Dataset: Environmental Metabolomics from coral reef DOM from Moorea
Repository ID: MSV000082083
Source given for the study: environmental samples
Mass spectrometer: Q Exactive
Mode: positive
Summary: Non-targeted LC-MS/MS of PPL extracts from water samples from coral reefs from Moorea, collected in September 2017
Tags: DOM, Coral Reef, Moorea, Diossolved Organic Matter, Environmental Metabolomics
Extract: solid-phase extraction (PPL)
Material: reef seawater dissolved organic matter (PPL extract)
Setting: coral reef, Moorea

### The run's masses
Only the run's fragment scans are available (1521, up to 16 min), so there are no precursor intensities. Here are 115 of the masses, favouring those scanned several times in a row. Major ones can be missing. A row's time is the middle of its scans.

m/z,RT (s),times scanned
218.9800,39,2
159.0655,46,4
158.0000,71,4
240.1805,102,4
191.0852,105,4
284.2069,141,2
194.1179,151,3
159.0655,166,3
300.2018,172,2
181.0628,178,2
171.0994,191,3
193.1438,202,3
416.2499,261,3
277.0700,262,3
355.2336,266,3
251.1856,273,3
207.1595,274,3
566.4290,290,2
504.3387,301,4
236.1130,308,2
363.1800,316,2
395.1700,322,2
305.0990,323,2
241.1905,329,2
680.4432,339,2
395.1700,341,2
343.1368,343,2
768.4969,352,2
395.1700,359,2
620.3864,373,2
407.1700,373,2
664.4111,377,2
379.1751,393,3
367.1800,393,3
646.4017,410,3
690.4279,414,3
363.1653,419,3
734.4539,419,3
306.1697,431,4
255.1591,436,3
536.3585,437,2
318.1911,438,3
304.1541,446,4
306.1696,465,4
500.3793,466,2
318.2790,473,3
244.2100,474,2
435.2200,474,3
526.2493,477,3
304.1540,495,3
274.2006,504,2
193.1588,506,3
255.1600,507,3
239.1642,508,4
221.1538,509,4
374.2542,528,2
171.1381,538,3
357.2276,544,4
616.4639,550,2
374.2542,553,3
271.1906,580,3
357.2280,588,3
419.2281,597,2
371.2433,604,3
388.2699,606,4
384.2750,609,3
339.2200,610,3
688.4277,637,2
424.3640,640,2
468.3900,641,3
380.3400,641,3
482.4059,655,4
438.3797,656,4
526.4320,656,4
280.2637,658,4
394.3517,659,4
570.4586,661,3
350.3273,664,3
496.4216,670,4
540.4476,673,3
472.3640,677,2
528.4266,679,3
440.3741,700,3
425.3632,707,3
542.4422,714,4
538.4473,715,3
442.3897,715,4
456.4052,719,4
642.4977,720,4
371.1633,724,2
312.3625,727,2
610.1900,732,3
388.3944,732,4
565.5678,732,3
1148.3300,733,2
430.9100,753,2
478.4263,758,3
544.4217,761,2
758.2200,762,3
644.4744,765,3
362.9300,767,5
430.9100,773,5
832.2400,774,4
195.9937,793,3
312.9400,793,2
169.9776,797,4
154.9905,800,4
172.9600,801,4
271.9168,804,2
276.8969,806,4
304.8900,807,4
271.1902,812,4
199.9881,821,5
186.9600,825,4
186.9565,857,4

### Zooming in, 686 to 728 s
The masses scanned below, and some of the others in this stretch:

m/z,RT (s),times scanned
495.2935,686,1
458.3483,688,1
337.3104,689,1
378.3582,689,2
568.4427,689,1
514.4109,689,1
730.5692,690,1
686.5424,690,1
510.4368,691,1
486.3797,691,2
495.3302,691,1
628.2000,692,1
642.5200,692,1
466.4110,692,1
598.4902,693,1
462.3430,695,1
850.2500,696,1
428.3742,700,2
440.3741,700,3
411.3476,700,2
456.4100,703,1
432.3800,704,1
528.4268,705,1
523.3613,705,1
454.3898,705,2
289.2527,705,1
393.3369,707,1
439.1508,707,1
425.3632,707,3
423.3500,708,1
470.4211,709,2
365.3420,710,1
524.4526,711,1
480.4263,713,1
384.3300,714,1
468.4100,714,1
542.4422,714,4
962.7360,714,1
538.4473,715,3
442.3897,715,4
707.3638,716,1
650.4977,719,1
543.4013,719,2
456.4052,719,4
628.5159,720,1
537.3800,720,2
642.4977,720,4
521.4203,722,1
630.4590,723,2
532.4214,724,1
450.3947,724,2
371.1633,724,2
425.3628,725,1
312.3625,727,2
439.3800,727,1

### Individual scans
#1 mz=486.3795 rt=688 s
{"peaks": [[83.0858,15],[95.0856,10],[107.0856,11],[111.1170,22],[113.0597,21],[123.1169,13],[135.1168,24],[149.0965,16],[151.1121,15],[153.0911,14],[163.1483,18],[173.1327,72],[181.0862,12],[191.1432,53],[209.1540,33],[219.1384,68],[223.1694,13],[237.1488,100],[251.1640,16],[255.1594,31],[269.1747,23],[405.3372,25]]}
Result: C27H52NO6+; most likely C27H48O6 as [M+NH4]+. No structure assigned. (p = 0.95).
Peak assignments: 83.0858 = C6H11+; 95.0856 = C7H11+; 107.0856 = C8H11+; 111.1170 = C8H15+; 113.0597 = C6H9O2+; 123.1169 = C9H15+; 135.1168 = C10H15+; 149.0965 = C10H13O+; 151.1121 = C10H15O+; 153.0911 = C9H13O2+; 163.1483 = C12H19+; 173.1327 = C13H17+; 181.0862 = C10H13O3+; 191.1432 = C13H19O+; 209.1540 = C13H21O2+; 219.1384 = C14H19O2+; 223.1694 = C14H23O2+; 237.1488 = C14H21O3+; 251.1640 = C15H23O3+; 255.1594 = C14H23O4+; 269.1747 = C15H25O4+; 405.3372 = C26H45O3+

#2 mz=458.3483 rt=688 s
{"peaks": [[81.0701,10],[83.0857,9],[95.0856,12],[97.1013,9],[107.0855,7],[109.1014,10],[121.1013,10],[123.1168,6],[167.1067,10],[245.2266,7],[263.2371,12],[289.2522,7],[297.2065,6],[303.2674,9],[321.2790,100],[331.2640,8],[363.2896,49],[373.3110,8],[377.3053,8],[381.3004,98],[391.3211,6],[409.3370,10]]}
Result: C25H48NO6+; most likely C25H44O6 as [M+NH4]+. No structure assigned. (p = 0.97).
Peak assignments: 81.0701 = C6H9+; 83.0857 = C6H11+; 95.0856 = C7H11+; 97.1013 = C7H13+; 107.0855 = C8H11+; 109.1014 = C8H13+; 121.1013 = C9H13+; 123.1168 = C9H15+; 167.1067 = C10H15O2+; 245.2266 = C18H29+; 263.2371 = C18H31O+; 297.2065 = C17H29O4+; 321.2790 = C21H37O2+; 331.2640 = C22H35O2+; 363.2896 = C23H39O3+; 377.3053 = C24H41O3+; 381.3004 = C23H41O4+ (loss of C2H7NO2)

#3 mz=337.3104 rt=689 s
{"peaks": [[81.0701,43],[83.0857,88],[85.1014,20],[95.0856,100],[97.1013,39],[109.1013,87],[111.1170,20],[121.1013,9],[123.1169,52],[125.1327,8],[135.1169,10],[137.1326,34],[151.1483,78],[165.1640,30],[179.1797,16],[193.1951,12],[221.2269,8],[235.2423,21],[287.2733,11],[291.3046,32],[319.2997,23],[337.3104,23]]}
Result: Composition C22H41O2+; not identified further. (p = 1.00).
Peak assignments: 81.0701 = C6H9+; 83.0857 = C6H11+; 85.1014 = C6H13+; 95.0856 = C7H11+; 97.1013 = C7H13+; 109.1013 = C8H13+; 111.1170 = C8H15+; 121.1013 = C9H13+; 123.1169 = C9H15+; 125.1327 = C9H17+; 135.1169 = C10H15+; 137.1326 = C10H17+; 151.1483 = C11H19+; 165.1640 = C12H21+; 179.1797 = C13H23+; 193.1951 = C14H25+; 221.2269 = C16H29+; 235.2423 = C17H31+; 287.2733 = C21H35+; 291.3046 = C21H39+ (loss of CH2O2); 319.2997 = C22H39O+ (loss of H2O); 337.3104 = C22H41O2+ (precursor)

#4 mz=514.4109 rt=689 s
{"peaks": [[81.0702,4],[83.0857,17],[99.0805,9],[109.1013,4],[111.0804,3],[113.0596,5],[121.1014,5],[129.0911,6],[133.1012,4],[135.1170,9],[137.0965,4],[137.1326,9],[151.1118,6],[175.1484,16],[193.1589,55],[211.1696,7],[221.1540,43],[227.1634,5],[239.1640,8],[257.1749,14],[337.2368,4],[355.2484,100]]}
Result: C29H56NO6+; most likely C29H52O6 as [M+NH4]+. No structure assigned. (p = 0.89).
Peak assignments: 81.0702 = C6H9+; 83.0857 = C6H11+; 99.0805 = C6H11O+; 109.1013 = C8H13+; 113.0596 = C6H9O2+; 121.1014 = C9H13+; 129.0911 = C7H13O2+; 133.1012 = C10H13+; 135.1170 = C10H15+; 137.1326 = C10H17+; 151.1118 = C10H15O+; 175.1484 = C13H19+; 193.1589 = C13H21O+; 211.1696 = C13H23O2+; 221.1540 = C14H21O2+; 227.1634 = C13H23O3+; 239.1640 = C14H23O3+; 257.1749 = C14H25O4+; 355.2484 = C20H35O5+

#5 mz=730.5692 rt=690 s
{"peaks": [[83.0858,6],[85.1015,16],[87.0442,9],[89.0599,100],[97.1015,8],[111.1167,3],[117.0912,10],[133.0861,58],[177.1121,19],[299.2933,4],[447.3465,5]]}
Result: Tentatively CCCCCCCCCCCCCCCOCCOCCOCCOCCOCCOCCOCCOCCOCCOCCOCCO or a related isomer (C37H76O12, [M+NH4]+). (p = 0.52). Likely class: Organooxygen compounds.
Structure candidates for C37H76O12 [M+NH4]+, most likely first: 41% CCCCCCCCCCCCCCCOCCOCCOCCOCCOCCOCCOCCOCCOCCOCCOCCO; 59% other
Peak assignments: 83.0858 = C6H11+; 85.1015 = C6H13+; 87.0442 = C4H7O2+; 89.0599 = C4H9O2+; 97.1015 = C7H13+; 117.0912 = C6H13O2+; 133.0861 = C6H13O3+; 177.1121 = C8H17O4+

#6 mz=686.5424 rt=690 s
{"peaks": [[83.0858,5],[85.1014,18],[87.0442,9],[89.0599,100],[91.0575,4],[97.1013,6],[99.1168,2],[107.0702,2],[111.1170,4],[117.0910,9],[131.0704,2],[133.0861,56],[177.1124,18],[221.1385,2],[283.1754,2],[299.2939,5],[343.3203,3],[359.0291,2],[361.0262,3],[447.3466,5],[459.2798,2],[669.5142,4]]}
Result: Tentatively CCCCCCCCCCCCCCCOCCOCCOCCOCCOCCOCCOCCOCCOCCOCCO or a related isomer (C35H72O11, [M+NH4]+). (p = 0.62). Likely class: Organooxygen compounds.
Peak assignments: 83.0858 = C6H11+; 85.1014 = C6H13+; 87.0442 = C4H7O2+; 89.0599 = C4H9O2+; 97.1013 = C7H13+; 117.0910 = C6H13O2+; 133.0861 = C6H13O3+; 177.1124 = C8H17O4+; 299.2939 = C19H39O2+

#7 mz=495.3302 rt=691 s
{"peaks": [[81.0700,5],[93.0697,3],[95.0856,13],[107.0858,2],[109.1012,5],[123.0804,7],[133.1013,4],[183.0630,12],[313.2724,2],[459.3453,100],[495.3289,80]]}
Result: Tentative composition C26H48NaO7+. Another ion of the same compound would help confirm this.

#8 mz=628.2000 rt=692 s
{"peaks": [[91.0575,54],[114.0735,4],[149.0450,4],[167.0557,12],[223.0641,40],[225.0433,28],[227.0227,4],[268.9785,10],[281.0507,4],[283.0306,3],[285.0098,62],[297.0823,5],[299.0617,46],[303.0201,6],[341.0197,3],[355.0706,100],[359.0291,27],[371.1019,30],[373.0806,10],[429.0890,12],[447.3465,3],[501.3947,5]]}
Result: Likely siloxane background ion. (p = 0.95)

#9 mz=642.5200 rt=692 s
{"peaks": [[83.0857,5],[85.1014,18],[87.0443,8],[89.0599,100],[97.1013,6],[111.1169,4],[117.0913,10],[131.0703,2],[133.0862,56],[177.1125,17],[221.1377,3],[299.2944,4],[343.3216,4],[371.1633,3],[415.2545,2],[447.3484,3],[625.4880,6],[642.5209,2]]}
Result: Tentatively CCCCCCCCCCCCCCCOCCOCCOCCOCCOCCOCCOCCOCCOCCO or a related isomer (C33H68O10, [M+NH4]+). (p = 0.51). Likely class: Organooxygen compounds.
Peak assignments: 83.0857 = C6H11+; 85.1014 = C6H13+; 87.0443 = C4H7O2+; 89.0599 = C4H9O2+; 97.1013 = C7H13+; 117.0913 = C6H13O2+; 133.0862 = C6H13O3+; 177.1125 = C8H17O4+; 299.2944 = C19H39O2+; 625.4880 = C33H69O10+ (loss of NH3); 642.5209 = C33H72NO10+ (precursor)

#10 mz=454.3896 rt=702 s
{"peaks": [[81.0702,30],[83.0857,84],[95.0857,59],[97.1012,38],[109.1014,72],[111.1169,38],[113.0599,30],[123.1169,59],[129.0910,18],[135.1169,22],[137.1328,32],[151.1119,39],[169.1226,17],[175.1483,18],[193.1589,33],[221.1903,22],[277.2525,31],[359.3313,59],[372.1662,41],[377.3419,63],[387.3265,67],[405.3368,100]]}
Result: C27H52NO4+; most likely C27H48O4 as [M+NH4]+. No structure assigned. (p = 0.93).
Peak assignments: 81.0702 = C6H9+; 83.0857 = C6H11+; 95.0857 = C7H11+; 97.1012 = C7H13+; 109.1014 = C8H13+; 111.1169 = C8H15+; 113.0599 = C6H9O2+; 123.1169 = C9H15+; 129.0910 = C7H13O2+; 135.1169 = C10H15+; 137.1328 = C10H17+; 151.1119 = C10H15O+; 169.1226 = C10H17O2+; 175.1483 = C13H19+; 193.1589 = C13H21O+; 221.1903 = C15H25O+; 277.2525 = C19H33O+; 359.3313 = C25H43O+; 377.3419 = C25H45O2+ (loss of C2H7NO2); 387.3265 = C26H43O2+; 405.3368 = C26H45O3+

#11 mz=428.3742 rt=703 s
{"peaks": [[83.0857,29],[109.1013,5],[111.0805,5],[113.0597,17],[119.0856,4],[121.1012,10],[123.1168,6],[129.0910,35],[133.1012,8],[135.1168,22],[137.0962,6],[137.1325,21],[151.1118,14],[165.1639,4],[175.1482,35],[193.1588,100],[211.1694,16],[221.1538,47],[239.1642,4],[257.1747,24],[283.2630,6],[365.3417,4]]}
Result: Composition C25H50NO4+; not identified further. (p = 1.00).
Peak assignments: 83.0857 = C6H11+; 109.1013 = C8H13+; 111.0805 = C7H11O+; 113.0597 = C6H9O2+; 119.0856 = C9H11+; 121.1012 = C9H13+; 123.1168 = C9H15+; 129.0910 = C7H13O2+; 133.1012 = C10H13+; 135.1168 = C10H15+; 137.0962 = C9H13O+; 137.1325 = C10H17+; 151.1118 = C10H15O+; 165.1639 = C12H21+; 175.1482 = C13H19+; 193.1588 = C13H21O+; 211.1694 = C13H23O2+; 221.1538 = C14H21O2+; 257.1747 = C14H25O4+; 283.2630 = C18H35O2+; 365.3417 = C24H45O2+ (loss of CH5NO2)

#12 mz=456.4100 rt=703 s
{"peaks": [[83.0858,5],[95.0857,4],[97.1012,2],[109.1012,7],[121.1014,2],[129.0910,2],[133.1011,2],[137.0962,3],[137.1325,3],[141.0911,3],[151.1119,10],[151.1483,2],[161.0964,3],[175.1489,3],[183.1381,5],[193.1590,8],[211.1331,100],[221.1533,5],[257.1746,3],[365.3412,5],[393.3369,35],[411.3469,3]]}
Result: Fragments with one fitting formula: 109.1012 C8H13+, 83.0858 C6H11+.

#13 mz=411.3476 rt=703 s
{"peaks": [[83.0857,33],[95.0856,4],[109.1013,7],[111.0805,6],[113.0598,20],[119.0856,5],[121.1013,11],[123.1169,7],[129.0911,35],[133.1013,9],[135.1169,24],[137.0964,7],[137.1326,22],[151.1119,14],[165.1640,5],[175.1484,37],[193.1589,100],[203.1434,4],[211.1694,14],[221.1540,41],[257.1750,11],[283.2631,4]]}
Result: C25H47O4+; most likely C25H46O4 as [M+H]+. No structure assigned. (p = 0.87).
Peak assignments: 83.0857 = C6H11+; 109.1013 = C8H13+; 111.0805 = C7H11O+; 113.0598 = C6H9O2+; 119.0856 = C9H11+; 121.1013 = C9H13+; 123.1169 = C9H15+; 129.0911 = C7H13O2+; 133.1013 = C10H13+; 135.1169 = C10H15+; 137.0964 = C9H13O+; 137.1326 = C10H17+; 151.1119 = C10H15O+; 165.1640 = C12H21+; 175.1484 = C13H19+; 193.1589 = C13H21O+; 203.1434 = C14H19O+; 211.1694 = C13H23O2+; 221.1540 = C14H21O2+; 257.1750 = C14H25O4+; 283.2631 = C18H35O2+

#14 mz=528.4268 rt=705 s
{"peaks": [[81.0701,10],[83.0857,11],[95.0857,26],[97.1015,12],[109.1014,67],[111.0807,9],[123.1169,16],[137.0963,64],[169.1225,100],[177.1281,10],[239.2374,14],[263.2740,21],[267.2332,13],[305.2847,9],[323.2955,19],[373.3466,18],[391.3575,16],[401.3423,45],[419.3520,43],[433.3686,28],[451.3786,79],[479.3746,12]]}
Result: C30H58NO6+; most likely C30H54O6 as [M+NH4]+. No structure assigned. (p = 1.00).
Peak assignments: 81.0701 = C6H9+; 83.0857 = C6H11+; 95.0857 = C7H11+; 97.1015 = C7H13+; 109.1014 = C8H13+; 111.0807 = C7H11O+; 123.1169 = C9H15+; 137.0963 = C9H13O+; 169.1225 = C10H17O2+; 177.1281 = C12H17O+; 239.2374 = C16H31O+; 263.2740 = C19H35+; 267.2332 = C17H31O2+; 305.2847 = C21H37O+; 323.2955 = C21H39O2+; 391.3575 = C26H47O2+; 401.3423 = C27H45O2+; 419.3520 = C27H47O3+; 433.3686 = C28H49O3+; 451.3786 = C28H51O4+ (loss of C2H7NO2); 479.3746 = C29H51O5+

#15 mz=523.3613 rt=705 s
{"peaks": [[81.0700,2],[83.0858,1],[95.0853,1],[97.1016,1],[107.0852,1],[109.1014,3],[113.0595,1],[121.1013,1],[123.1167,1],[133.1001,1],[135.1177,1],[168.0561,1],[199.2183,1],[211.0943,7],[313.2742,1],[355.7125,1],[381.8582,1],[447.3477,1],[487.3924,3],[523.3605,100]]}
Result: Tentative composition C28H52NaO7+. Another ion of the same compound would help confirm this. (p = 0.56).
Peak assignments: 81.0700 = C6H9+; 83.0858 = C6H11+; 95.0853 = C7H11+; 97.1016 = C7H13+; 107.0852 = C8H11+; 109.1014 = C8H13+; 113.0595 = C6H9O2+; 121.1013 = C9H13+; 123.1167 = C9H15+; 135.1177 = C10H15+; 211.0943 = C9H16NaO4+; 313.2742 = C19H37O3+; 447.3477 = C28H47O4+; 523.3605 = C28H52NaO7+ (precursor)

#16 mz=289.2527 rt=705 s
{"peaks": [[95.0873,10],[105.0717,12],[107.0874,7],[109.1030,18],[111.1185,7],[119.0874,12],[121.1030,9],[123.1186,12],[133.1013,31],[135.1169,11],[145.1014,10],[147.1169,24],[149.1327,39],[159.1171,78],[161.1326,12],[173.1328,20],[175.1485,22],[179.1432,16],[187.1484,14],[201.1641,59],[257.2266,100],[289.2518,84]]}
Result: Composition C20H33O+; not identified further. (p = 1.00).
Peak assignments: 133.1013 = C10H13+; 135.1169 = C10H15+; 145.1014 = C11H13+; 147.1169 = C11H15+; 149.1327 = C11H17+; 159.1171 = C12H15+; 161.1326 = C12H17+; 173.1328 = C13H17+; 175.1485 = C13H19+; 179.1432 = C12H19O+; 187.1484 = C14H19+; 201.1641 = C15H21+ (loss of C5H12O); 257.2266 = C19H29+ (loss of CH4O); 289.2518 = C20H33O+ (precursor)

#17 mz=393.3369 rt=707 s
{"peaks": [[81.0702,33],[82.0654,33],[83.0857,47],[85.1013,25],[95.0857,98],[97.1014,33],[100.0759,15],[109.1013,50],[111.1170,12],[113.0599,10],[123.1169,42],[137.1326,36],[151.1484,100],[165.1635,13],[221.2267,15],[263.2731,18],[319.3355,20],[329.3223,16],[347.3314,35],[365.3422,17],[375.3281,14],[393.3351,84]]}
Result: Composition C25H45O3+; not identified further. (p = 0.98).
Peak assignments: 81.0702 = C6H9+; 83.0857 = C6H11+; 85.1013 = C6H13+; 95.0857 = C7H11+; 97.1014 = C7H13+; 109.1013 = C8H13+; 111.1170 = C8H15+; 113.0599 = C6H9O2+; 123.1169 = C9H15+; 137.1326 = C10H17+; 151.1484 = C11H19+; 165.1635 = C12H21+; 221.2267 = C16H29+; 263.2731 = C19H35+; 319.3355 = C23H43+ (loss of C2H2O3); 329.3223 = C24H41+ (loss of CH2O2 + H2O); 347.3314 = C24H43O+ (loss of CH2O2); 365.3422 = C24H45O2+ (loss of CO); 375.3281 = C25H43O2+ (loss of H2O); 393.3351 = C25H45O3+ (precursor)

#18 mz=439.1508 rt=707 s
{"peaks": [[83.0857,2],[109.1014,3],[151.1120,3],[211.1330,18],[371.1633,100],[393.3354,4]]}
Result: Candidate ion formulas, none certain: C21H28O8P+, score 0.35; C26H24NaO5+, score 0.11.

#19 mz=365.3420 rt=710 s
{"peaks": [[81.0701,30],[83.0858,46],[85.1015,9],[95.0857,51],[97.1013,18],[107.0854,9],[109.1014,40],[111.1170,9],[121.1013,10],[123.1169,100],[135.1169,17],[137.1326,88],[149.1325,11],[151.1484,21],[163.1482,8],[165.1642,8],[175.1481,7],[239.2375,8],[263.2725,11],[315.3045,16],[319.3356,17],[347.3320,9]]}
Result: Composition C24H45O2+; not identified further. (p = 1.00).
Peak assignments: 81.0701 = C6H9+; 83.0858 = C6H11+; 85.1015 = C6H13+; 95.0857 = C7H11+; 97.1013 = C7H13+; 107.0854 = C8H11+; 109.1014 = C8H13+; 111.1170 = C8H15+; 121.1013 = C9H13+; 123.1169 = C9H15+; 135.1169 = C10H15+; 137.1326 = C10H17+; 149.1325 = C11H17+; 151.1484 = C11H19+; 163.1482 = C12H19+; 165.1642 = C12H21+; 175.1481 = C13H19+; 239.2375 = C16H31O+; 263.2725 = C19H35+; 315.3045 = C23H39+; 319.3356 = C23H43+ (loss of CH2O2); 347.3320 = C24H43O+ (loss of H2O)

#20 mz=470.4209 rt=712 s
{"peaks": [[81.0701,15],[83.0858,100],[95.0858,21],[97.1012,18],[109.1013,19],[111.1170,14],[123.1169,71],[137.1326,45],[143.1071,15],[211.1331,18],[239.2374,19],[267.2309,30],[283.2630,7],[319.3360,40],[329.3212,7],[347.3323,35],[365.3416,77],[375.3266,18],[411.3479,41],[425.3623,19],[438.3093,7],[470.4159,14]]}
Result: Composition C28H56NO4+; not identified further. (p = 0.97). Likely class: Fatty Acyls.
Peak assignments: 81.0701 = C6H9+; 83.0858 = C6H11+; 95.0858 = C7H11+; 97.1012 = C7H13+; 109.1013 = C8H13+; 111.1170 = C8H15+; 123.1169 = C9H15+; 137.1326 = C10H17+; 143.1071 = C8H15O2+; 211.1331 = C12H19O3+; 239.2374 = C16H31O+; 267.2309 = C17H31O2+; 283.2630 = C18H35O2+; 319.3360 = C23H43+; 365.3416 = C24H45O2+; 375.3266 = C25H43O2+; 411.3479 = C25H47O4+ (loss of C3H9N); 425.3623 = C26H49O4+ (loss of C2H7N); 470.4159 = C28H56NO4+ (precursor)

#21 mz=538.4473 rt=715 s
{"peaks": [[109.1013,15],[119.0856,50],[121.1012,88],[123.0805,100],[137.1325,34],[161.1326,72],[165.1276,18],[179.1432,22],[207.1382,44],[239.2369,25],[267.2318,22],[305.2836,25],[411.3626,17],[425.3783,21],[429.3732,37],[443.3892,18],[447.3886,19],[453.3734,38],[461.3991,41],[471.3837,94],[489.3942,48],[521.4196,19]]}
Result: C32H60NO5+; most likely C32H56O5 as [M+NH4]+. No structure assigned. (p = 0.98).
Peak assignments: 109.1013 = C8H13+; 119.0856 = C9H11+; 121.1012 = C9H13+; 123.0805 = C8H11O+; 137.1325 = C10H17+; 161.1326 = C12H17+; 165.1276 = C11H17O+; 179.1432 = C12H19O+; 207.1382 = C13H19O2+; 239.2369 = C16H31O+; 267.2318 = C17H31O2+; 305.2836 = C21H37O+; 411.3626 = C29H47O+; 425.3783 = C30H49O+; 429.3732 = C29H49O2+; 443.3892 = C30H51O2+; 447.3886 = C32H49N+•; 453.3734 = C31H49O2+; 461.3991 = C30H53O3+ (loss of C2H7NO2); 471.3837 = C31H51O3+; 489.3942 = C31H53O4+; 521.4196 = C32H57O5+ (loss of NH3)

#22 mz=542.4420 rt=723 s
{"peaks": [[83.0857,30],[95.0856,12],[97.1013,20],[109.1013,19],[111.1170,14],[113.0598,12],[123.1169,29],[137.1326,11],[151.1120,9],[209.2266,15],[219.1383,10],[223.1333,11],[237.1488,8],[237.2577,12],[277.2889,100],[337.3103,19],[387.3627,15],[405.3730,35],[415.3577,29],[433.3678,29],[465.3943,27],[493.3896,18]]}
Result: C31H60NO6+; most likely C31H56O6 as [M+NH4]+. No structure assigned. (p = 0.99). Likely class: Fatty Acyls.
Peak assignments: 83.0857 = C6H11+; 95.0856 = C7H11+; 97.1013 = C7H13+; 109.1013 = C8H13+; 111.1170 = C8H15+; 113.0598 = C6H9O2+; 123.1169 = C9H15+; 137.1326 = C10H17+; 151.1120 = C10H15O+; 209.2266 = C15H29+; 219.1383 = C14H19O2+; 223.1333 = C13H19O3+; 237.1488 = C14H21O3+; 237.2577 = C17H33+; 277.2889 = C20H37+; 337.3103 = C22H41O2+; 405.3730 = C27H49O2+; 415.3577 = C28H47O2+; 433.3678 = C28H49O3+; 465.3943 = C29H53O4+ (loss of C2H7NO2); 493.3896 = C30H53O5+

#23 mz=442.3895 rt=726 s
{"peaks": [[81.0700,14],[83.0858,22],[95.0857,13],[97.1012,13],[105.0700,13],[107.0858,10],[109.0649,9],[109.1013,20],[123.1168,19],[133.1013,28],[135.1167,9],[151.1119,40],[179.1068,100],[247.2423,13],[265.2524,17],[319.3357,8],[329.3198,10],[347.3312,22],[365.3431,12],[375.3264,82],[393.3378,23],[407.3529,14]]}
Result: C26H52NO4+; most likely C26H48O4 as [M+NH4]+. No structure assigned. (p = 0.99).
Peak assignments: 81.0700 = C6H9+; 83.0858 = C6H11+; 95.0857 = C7H11+; 97.1012 = C7H13+; 105.0700 = C8H9+; 107.0858 = C8H11+; 109.0649 = C7H9O+; 109.1013 = C8H13+; 123.1168 = C9H15+; 133.1013 = C10H13+; 135.1167 = C10H15+; 151.1119 = C10H15O+; 179.1068 = C11H15O2+; 265.2524 = C18H33O+; 319.3357 = C23H43+; 329.3198 = C24H41+; 347.3312 = C24H43O+; 365.3431 = C24H45O2+ (loss of C2H7NO2); 375.3264 = C25H43O2+; 393.3378 = C25H45O3+; 407.3529 = C26H47O3+ (loss of H2O + NH3)

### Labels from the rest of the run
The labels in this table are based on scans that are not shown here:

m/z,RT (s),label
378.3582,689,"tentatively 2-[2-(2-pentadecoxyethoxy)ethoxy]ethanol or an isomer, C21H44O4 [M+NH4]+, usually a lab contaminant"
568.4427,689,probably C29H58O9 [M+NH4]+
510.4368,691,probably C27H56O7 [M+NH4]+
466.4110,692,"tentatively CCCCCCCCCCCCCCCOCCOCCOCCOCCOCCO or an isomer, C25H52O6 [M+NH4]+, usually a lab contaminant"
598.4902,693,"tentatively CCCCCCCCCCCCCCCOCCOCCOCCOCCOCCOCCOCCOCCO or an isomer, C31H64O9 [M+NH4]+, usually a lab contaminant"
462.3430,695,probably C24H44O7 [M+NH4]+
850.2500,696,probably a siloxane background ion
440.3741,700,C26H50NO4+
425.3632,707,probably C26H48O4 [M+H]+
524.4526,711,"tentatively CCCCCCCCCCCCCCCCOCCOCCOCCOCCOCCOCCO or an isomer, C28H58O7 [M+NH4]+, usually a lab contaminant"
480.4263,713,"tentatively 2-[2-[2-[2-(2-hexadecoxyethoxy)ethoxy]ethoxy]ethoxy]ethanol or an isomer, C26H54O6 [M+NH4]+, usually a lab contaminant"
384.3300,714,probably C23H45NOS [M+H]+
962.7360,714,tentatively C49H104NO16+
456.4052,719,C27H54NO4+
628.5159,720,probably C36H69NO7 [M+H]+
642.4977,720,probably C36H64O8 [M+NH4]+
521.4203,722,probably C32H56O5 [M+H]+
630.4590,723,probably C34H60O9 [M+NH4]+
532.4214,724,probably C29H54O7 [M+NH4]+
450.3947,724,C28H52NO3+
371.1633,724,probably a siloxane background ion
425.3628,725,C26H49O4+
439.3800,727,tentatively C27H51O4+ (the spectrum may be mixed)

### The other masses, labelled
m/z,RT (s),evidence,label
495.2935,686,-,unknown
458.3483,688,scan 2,"probably C25H44O6 [M+NH4]+, in a PEG-type series, so probably a contaminant"
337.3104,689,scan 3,C22H41O2+
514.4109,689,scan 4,probably C29H52O6 [M+NH4]+
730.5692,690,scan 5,"tentatively CCCCCCCCCCCCCCCOCCOCCOCCOCCOCCOCCOCCOCCOCCOCCOCCO or an isomer, C37H76O12 [M+NH4]+, usually a lab contaminant"
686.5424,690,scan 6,"tentatively CCCCCCCCCCCCCCCOCCOCCOCCOCCOCCOCCOCCOCCOCCOCCO or an isomer, C35H72O11 [M+NH4]+, usually a lab contaminant"
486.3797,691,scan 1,probably C27H48O6 [M+NH4]+
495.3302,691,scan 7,tentatively C26H48NaO7+
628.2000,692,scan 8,probably a siloxane background ion
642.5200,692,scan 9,"tentatively CCCCCCCCCCCCCCCOCCOCCOCCOCCOCCOCCOCCOCCOCCO or an isomer, C33H68O10 [M+NH4]+, usually a lab contaminant"
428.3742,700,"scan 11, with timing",probably [M+NH4]+ of the molecule that gives 411.3476 (C25H46O4)
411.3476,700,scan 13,probably C25H46O4 [M+H]+
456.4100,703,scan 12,unknown
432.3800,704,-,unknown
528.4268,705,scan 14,probably C30H54O6 [M+NH4]+
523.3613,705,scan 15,tentatively C28H52NaO7+
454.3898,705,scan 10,probably C27H48O4 [M+NH4]+
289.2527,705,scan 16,C20H33O+
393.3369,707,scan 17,C25H45O3+
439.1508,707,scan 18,unknown
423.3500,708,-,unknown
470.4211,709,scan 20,C28H56NO4+
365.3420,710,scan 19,C24H45O2+
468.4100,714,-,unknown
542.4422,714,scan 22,probably C31H56O6 [M+NH4]+
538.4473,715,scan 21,probably C32H56O5 [M+NH4]+
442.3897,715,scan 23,probably C26H48O4 [M+NH4]+
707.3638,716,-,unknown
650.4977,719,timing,probably [M+Na]+ of the molecule that gives 628.5159 (C36H69NO7)
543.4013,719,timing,probably [M+Na]+ of the molecule that gives 538.4473 (C32H56O5)
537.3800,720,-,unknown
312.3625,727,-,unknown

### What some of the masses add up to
- At 700 s, 2 masses probably come from one molecule, C25H46O4: 411.3476 [M+H]+ and 428.3742 [M+NH4]+.
- At 715 s, 2 masses probably come from one molecule, C32H56O5: 538.4473 [M+NH4]+ and 543.4013 [M+Na]+.
- At 720 s, 2 masses probably come from one molecule, C36H69NO7: 628.5159 [M+H]+ and 650.4977 [M+Na]+.